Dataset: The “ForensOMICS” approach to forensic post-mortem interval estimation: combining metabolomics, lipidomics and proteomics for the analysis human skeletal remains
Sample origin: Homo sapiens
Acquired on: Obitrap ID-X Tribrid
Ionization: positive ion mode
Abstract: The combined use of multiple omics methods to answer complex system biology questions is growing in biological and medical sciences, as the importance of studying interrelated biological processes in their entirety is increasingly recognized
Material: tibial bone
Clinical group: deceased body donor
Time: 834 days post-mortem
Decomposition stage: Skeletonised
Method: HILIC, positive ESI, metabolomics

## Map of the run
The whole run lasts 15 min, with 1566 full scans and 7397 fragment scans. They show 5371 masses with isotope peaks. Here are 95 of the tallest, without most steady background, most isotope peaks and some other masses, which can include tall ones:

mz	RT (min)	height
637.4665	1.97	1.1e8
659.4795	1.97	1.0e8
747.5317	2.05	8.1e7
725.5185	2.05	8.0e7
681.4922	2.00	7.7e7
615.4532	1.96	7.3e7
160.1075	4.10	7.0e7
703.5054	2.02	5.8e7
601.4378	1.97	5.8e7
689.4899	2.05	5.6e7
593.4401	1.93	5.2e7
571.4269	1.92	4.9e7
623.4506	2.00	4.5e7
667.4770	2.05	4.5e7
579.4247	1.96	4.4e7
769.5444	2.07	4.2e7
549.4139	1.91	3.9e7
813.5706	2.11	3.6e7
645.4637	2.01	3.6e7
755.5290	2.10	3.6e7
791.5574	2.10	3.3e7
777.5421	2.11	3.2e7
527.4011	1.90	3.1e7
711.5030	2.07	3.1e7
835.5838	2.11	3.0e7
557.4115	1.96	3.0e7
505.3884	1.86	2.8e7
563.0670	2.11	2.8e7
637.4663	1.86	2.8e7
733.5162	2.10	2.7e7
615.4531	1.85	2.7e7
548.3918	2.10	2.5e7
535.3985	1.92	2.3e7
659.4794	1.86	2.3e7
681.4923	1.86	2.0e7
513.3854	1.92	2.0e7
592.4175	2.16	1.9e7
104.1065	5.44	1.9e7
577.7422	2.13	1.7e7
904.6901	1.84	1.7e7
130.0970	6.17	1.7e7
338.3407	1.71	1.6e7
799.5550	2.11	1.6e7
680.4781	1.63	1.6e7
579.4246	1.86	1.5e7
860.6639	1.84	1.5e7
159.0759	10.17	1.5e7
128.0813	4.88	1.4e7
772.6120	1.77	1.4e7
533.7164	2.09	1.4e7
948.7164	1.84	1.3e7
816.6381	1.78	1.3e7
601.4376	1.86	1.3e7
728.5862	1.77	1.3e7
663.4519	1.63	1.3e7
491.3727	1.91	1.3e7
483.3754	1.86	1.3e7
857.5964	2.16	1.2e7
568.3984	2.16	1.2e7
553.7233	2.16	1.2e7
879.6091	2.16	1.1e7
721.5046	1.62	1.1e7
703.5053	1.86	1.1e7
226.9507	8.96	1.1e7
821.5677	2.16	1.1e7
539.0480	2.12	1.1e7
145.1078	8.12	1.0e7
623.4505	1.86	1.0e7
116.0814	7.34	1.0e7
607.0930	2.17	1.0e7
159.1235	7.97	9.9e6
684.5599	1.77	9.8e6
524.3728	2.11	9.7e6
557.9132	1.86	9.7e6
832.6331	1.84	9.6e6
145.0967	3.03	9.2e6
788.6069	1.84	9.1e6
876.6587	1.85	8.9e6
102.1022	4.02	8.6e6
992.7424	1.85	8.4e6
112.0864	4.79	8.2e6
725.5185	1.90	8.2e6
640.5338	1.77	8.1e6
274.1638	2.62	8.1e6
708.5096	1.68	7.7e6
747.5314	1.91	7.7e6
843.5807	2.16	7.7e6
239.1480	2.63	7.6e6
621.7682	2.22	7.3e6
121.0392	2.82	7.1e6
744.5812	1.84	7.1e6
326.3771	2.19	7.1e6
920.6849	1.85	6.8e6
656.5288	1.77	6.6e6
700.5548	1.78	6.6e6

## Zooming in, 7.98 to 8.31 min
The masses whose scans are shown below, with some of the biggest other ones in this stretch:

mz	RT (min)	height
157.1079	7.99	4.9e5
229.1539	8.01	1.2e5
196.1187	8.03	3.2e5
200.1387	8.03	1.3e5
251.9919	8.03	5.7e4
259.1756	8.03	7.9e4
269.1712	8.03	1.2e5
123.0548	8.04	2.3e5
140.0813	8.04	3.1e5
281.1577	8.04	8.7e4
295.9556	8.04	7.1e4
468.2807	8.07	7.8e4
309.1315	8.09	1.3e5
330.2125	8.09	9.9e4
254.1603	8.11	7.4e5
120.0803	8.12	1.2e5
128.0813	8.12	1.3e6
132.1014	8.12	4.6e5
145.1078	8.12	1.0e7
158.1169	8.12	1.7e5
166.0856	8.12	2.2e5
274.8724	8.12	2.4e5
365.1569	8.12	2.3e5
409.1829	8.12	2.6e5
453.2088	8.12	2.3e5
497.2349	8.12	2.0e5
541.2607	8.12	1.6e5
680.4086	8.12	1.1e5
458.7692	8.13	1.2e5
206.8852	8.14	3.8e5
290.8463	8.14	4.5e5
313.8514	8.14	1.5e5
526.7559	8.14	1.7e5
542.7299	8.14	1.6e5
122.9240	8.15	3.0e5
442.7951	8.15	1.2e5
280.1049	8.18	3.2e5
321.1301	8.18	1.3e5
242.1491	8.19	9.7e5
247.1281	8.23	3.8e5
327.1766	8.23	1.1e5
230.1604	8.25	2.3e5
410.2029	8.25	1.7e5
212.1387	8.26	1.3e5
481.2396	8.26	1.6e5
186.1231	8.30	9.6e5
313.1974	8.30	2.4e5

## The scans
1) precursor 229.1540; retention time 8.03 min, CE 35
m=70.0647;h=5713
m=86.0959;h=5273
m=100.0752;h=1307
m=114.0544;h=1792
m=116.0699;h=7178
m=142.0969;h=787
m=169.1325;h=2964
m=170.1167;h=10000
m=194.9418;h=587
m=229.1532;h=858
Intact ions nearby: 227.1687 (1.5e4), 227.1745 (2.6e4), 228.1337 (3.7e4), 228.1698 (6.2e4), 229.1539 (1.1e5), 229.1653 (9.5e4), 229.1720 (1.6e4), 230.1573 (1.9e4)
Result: C11H21N2O3+; most likely C11H20N2O3 as [M+H]+. No structure assigned. Confidence 0.89. Class: Carboxylic acids and derivatives. The spectrum may be mixed.
Peak formulas, by exact mass: m/z 70.0647 C4H8N+; m/z 86.0959 C5H12N+; m/z 100.0752 C5H10NO+; m/z 114.0544 C5H8NO2+; m/z 116.0699 C5H10NO2+; m/z 169.1325 C9H17N2O+; m/z 170.1167 C9H16NO2+; m/z 229.1532 precursor

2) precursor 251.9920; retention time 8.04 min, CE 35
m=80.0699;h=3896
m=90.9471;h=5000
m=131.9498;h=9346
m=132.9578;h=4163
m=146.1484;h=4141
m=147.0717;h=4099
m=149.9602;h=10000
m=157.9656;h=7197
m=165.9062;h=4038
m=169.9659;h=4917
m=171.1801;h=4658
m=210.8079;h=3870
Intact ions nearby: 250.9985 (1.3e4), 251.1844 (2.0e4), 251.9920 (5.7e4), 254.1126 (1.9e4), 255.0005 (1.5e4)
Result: Reads as inorganic or metal-containing ion. Confidence 0.65.

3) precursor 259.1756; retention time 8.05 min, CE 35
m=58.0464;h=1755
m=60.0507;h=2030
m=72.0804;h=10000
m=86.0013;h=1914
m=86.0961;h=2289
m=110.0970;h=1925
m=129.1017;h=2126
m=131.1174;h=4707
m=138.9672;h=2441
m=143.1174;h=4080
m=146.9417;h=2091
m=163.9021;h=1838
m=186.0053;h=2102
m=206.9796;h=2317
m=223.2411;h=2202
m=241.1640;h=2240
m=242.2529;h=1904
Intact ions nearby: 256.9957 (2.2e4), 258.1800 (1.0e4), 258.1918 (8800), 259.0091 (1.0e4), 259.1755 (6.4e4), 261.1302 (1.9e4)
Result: C11H23N4O3+; most likely C11H22N4O3 as [M+H]+. No structure assigned. A better scan would help confirm this. Confidence 0.79.
Peak formulas, by exact mass: m/z 72.0804 C4H10N+; m/z 86.0961 C5H12N+; m/z 129.1017 C6H13N2O+; m/z 131.1174 C6H15N2O+; m/z 143.1174 C7H15N2O+; m/z 241.1640 C11H21N4O2+

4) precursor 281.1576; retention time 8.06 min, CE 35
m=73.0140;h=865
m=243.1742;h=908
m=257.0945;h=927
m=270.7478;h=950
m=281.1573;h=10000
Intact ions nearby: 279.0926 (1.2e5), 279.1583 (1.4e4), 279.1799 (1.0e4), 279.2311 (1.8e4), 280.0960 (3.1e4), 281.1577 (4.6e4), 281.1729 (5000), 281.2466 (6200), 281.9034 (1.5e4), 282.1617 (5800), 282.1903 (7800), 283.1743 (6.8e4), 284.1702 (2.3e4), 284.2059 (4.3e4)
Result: Composition C11H22N4NaO3+; not identified further. Another ion of the same compound would help confirm this.

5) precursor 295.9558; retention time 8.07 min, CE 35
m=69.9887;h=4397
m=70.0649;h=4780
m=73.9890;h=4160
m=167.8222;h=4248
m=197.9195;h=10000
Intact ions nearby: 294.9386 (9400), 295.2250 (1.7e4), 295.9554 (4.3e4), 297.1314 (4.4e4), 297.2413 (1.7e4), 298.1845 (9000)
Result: Best ion formula, uncertain: C6H8ClKNO8+. Confidence 0.64.
Peak formulas, by exact mass: m/z 197.9195 CH2ClKNO6+

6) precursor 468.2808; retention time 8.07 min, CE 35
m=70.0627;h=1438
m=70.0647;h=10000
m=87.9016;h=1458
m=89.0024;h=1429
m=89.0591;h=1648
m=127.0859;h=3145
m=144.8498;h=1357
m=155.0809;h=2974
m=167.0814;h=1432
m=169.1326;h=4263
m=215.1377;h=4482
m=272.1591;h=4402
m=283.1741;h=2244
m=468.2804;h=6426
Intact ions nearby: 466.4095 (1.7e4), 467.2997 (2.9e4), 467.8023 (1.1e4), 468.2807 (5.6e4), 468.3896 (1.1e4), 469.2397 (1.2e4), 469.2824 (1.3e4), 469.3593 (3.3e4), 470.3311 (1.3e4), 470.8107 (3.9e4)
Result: C22H38N5O6+; most likely C22H37N5O6 as [M+H]+. No structure assigned. Confidence 0.88. Class: Polypeptides. A better scan would help confirm this.
Candidates for C22H37N5O6 [M+H]+, with the chance of each: CC(C)C(NC(=O)C1CCCN1C(=O)CNC(=O)C(NC(=O)C1CCCN1)C(C)C)C(=O)O (in silico), p=17%; other, p=83%
Peak formulas, by exact mass: m/z 70.0647 C4H8N+; m/z 127.0859 C6H11N2O+; m/z 155.0809 C7H11N2O2+; m/z 167.0814 C8H11N2O2+; m/z 169.1326 C9H17N2O+; m/z 215.1377 C10H19N2O3+; m/z 272.1591 C12H22N3O4+; m/z 283.1741 C13H23N4O3+; m/z 468.2804 precursor

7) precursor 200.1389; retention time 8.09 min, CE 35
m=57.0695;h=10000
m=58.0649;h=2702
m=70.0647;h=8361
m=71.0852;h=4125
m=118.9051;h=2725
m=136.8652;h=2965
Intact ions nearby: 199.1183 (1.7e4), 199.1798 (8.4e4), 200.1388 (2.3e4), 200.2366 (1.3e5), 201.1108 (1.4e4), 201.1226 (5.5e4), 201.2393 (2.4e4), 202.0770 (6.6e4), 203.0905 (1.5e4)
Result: Composition C9H18N3O2+; not identified further. Confidence 0.96.
Peak formulas, by exact mass: m/z 57.0695 C4H9+; m/z 58.0649 C3H8N+; m/z 70.0647 C4H8N+; m/z 71.0852 C5H11+

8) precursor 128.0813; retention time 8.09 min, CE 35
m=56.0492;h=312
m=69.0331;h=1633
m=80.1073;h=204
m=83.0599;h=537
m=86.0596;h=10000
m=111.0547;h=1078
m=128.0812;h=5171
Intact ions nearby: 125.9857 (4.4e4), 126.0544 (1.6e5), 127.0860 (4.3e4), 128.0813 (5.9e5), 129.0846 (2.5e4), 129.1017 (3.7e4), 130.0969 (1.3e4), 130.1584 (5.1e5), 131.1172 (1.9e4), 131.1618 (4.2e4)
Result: Composition C5H10N3O+; not identified further. Confidence 1.00.
Peak formulas, by exact mass: m/z 69.0331 C4H5O+; m/z 83.0599 C4H7N2+; m/z 86.0596 C4H8NO+; m/z 111.0547 C5H7N2O+; m/z 128.0812 precursor

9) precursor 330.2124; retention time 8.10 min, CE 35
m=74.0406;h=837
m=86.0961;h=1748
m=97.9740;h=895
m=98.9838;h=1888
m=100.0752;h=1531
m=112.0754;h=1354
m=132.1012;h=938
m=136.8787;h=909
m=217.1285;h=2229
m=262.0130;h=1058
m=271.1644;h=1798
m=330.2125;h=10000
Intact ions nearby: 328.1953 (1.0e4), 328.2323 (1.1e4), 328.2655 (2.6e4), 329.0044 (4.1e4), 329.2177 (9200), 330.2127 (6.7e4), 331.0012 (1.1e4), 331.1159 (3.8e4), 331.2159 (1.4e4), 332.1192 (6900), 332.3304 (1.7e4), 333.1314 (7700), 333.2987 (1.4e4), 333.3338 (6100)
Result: C14H28N5O4+; most likely C14H27N5O4 as [M+H]+. No structure assigned. Confidence 0.95. Class: Carboxylic acids and derivatives.
Peak formulas, by exact mass: m/z 86.0961 C5H12N+; m/z 100.0752 C5H10NO+; m/z 112.0754 C6H10NO+; m/z 132.1012 C6H14NO2+; m/z 217.1285 C8H17N4O3+; m/z 271.1644 C13H23N2O4+; m/z 330.2125 precursor

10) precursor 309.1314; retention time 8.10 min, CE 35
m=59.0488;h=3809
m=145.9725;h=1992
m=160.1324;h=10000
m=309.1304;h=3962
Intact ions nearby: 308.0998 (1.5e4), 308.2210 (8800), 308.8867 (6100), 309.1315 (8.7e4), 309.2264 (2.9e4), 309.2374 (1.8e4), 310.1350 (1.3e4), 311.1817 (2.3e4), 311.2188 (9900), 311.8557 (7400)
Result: C12H22KN4O3+; most likely C12H22N4O3 as [M+K]+. No structure assigned. Confidence 0.92. Class: Carboxylic acids and derivatives. Another ion of the same compound would help confirm this.
Peak formulas, by exact mass: m/z 59.0488 C3H7O+; m/z 160.1324 C8H18NO2+; m/z 309.1304 precursor

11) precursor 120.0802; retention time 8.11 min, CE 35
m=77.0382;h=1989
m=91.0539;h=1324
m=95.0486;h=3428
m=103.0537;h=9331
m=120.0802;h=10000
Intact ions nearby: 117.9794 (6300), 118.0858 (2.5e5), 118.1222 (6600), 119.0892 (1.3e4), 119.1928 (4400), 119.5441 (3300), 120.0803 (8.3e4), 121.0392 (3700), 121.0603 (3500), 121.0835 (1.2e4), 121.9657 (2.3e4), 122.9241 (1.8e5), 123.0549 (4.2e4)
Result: Composition C8H10N+; not identified further. Possibly formed in the source. Confidence 1.00.
Peak formulas, by exact mass: m/z 77.0382 C6H5+; m/z 91.0539 C7H7+; m/z 103.0537 C8H7+; m/z 120.0802 precursor

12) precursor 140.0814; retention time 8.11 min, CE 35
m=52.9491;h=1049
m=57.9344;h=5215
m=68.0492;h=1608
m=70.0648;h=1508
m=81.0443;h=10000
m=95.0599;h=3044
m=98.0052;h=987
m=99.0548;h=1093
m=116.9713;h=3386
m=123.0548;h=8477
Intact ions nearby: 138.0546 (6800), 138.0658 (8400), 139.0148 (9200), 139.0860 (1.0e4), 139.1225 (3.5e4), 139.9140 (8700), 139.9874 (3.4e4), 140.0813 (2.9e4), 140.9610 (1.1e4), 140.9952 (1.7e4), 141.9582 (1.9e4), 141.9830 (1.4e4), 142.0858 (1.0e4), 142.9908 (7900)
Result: C6H10N3O+; most likely C6H9N3O as [M+H]+. No structure assigned. Confidence 0.97.
Candidates for C6H9N3O [M+H]+, with the chance of each: 3-(1H-imidazol-5-yl)propanamide, NC(=O)CCc1cnc[nH]1, p=10%; other, p=90%
Peak formulas, by exact mass: m/z 68.0492 C4H6N+; m/z 70.0648 C4H8N+; m/z 81.0443 C4H5N2+; m/z 95.0599 C5H7N2+; m/z 99.0548 C4H7N2O+; m/z 123.0548 C6H7N2O+

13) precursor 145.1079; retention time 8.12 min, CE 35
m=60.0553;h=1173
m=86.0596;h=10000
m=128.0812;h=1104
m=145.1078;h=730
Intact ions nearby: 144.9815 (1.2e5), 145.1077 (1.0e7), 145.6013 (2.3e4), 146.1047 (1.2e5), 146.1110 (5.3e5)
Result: [M+H]+ of C5H12N4O, probably 4-guanidinobutanamide, NC(=O)CCCN=C(N)N. Confidence 0.82.
Candidates for C5H12N4O [M+H]+, with the chance of each: 4-guanidinobutanamide, NC(=O)CCCN=C(N)N, p=82%; other, p=18%
Peak formulas, by exact mass: m/z 86.0596 C4H8NO+ from *CCCC(N)=O; m/z 128.0812 C5H10N3O+; m/z 145.1078 precursor

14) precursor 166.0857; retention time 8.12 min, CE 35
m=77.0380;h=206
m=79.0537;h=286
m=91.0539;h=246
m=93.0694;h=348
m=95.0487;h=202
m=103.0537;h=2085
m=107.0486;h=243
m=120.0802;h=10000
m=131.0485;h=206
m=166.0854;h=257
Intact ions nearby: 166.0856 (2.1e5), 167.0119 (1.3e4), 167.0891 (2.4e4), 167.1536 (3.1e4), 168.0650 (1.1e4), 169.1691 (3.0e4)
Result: Putatively Phenylalanine (C9H11NO2, [M+H]+): NC(Cc1ccccc1)C(=O)O.
Peak formulas, by exact mass: m/z 77.0380 C6H5+; m/z 79.0537 C6H7+; m/z 91.0539 C7H7+; m/z 93.0694 C7H9+; m/z 103.0537 C8H7+; m/z 107.0486 C7H7O+; m/z 120.0802 C8H10N+; m/z 166.0854 precursor

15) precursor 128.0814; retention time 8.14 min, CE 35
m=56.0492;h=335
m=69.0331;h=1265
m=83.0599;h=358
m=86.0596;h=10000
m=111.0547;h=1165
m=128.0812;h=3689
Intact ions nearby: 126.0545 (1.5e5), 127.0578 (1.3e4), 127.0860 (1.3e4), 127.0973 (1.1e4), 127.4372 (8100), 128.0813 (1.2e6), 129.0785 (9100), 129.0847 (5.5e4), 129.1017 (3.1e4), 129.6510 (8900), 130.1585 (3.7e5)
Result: Appears at about the same time as scan 13, and together they fit one molecule, C5H12N4O, as [M+H]+ there and [M+H-NH3]+ here. That would make the ion C5H10N3O+.
Peak formulas, by exact mass: m/z 69.0331 C4H5O+; m/z 86.0596 C4H8NO+; m/z 111.0547 C5H7N2O+; m/z 128.0812 precursor

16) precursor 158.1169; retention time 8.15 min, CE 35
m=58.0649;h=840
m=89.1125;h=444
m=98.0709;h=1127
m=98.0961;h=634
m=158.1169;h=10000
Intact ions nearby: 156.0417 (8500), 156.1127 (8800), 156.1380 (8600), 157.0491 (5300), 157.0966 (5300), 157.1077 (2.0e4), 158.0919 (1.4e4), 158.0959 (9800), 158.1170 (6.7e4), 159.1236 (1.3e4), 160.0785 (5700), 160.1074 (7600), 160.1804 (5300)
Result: C8H16NO2+; most likely C8H15NO2 as [M+H]+. No structure assigned.

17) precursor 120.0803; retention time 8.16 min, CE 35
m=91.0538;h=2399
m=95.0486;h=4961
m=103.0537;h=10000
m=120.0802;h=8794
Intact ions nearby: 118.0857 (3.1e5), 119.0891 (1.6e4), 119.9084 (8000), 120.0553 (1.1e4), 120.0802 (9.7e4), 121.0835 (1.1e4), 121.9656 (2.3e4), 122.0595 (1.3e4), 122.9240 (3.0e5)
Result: Composition C8H10N+; not identified further. Possibly formed in the source. Confidence 1.00.
Peak formulas, by exact mass: m/z 91.0538 C7H7+; m/z 103.0537 C8H7+; m/z 120.0802 precursor

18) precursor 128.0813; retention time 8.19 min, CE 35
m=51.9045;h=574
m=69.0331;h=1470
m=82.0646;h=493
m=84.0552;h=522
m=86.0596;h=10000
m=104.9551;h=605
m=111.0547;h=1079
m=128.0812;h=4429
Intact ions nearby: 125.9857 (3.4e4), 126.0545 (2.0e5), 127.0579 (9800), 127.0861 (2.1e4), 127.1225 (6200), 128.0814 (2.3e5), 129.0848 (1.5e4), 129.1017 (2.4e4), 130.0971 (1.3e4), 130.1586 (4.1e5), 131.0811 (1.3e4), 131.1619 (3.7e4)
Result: Comes out with scan 13, and together they fit one molecule, C5H12N4O, as [M+H]+ there and [M+H-NH3]+ here. So this ion is probably C5H10N3O+.
Peak formulas, by exact mass: m/z 69.0331 C4H5O+; m/z 84.0552 C3H6N3+; m/z 86.0596 C4H8NO+; m/z 111.0547 C5H7N2O+; m/z 128.0812 precursor

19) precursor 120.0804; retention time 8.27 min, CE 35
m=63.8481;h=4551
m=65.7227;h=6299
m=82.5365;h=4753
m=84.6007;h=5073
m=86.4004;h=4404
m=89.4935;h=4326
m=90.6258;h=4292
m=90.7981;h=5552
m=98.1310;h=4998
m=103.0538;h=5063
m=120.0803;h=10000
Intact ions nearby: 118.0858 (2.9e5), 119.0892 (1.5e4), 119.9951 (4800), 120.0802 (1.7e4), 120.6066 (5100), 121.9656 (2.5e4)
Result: Composition C8H10N+; not identified further. A better scan would help confirm this. Some main peaks are unassigned, so the spectrum may be mixed.

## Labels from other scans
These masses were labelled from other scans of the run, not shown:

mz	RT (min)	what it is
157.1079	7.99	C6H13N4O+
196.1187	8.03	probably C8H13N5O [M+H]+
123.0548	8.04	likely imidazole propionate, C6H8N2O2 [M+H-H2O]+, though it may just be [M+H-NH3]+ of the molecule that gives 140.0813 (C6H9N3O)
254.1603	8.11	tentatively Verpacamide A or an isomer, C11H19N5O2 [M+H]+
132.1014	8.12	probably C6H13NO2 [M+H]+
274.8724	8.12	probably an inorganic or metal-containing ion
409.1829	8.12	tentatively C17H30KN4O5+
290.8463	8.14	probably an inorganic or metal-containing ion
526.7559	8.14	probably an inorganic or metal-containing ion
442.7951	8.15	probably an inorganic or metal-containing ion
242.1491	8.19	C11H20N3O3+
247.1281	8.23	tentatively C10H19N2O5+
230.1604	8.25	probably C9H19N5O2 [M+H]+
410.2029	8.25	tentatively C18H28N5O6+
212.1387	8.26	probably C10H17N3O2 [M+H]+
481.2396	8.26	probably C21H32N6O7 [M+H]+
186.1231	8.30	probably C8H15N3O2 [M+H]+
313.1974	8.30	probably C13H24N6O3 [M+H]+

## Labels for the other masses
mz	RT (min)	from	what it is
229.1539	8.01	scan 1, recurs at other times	probably C11H20N2O3 [M+H]+ (the spectrum may be mixed) (perhaps background, or a peak's tail)
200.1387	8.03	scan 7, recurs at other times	C9H18N3O2+ (perhaps background, or a peak's tail)
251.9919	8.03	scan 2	probably an inorganic or metal-containing ion
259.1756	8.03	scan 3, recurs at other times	probably C11H22N4O3 [M+H]+ (perhaps background, or a peak's tail)
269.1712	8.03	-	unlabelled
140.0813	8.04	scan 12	probably C6H9N3O [M+H]+
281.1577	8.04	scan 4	probably C11H22N4NaO3+
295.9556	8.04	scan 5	tentatively C6H8ClKNO8+
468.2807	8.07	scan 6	probably C22H37N5O6 [M+H]+
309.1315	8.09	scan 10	probably C12H22N4O3 [M+K]+
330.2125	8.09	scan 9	probably C14H27N5O4 [M+H]+
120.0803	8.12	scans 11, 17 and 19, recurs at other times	C8H10N+ (perhaps background, or a peak's tail)
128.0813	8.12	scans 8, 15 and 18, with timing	probably [M+H-NH3]+ of the molecule that gives 145.1078 (likely 4-guanidinobutanamide)
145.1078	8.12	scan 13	likely 4-guanidinobutanamide, C5H12N4O [M+H]+
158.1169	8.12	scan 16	probably C8H15NO2 [M+H]+
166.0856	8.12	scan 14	putatively Phenylalanine, C9H11NO2 [M+H]+
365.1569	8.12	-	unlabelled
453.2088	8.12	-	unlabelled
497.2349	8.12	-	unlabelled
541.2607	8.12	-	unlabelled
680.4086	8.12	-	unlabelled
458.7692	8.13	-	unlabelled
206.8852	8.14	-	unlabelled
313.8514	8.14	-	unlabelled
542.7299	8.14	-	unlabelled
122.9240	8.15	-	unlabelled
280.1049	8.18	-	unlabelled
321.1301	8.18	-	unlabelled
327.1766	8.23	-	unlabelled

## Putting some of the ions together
- At 8.12 min, 2 masses probably come from one molecule, likely 4-guanidinobutanamide (C5H12N4O): 145.1078 [M+H]+ and 128.0813 [M+H-NH3]+.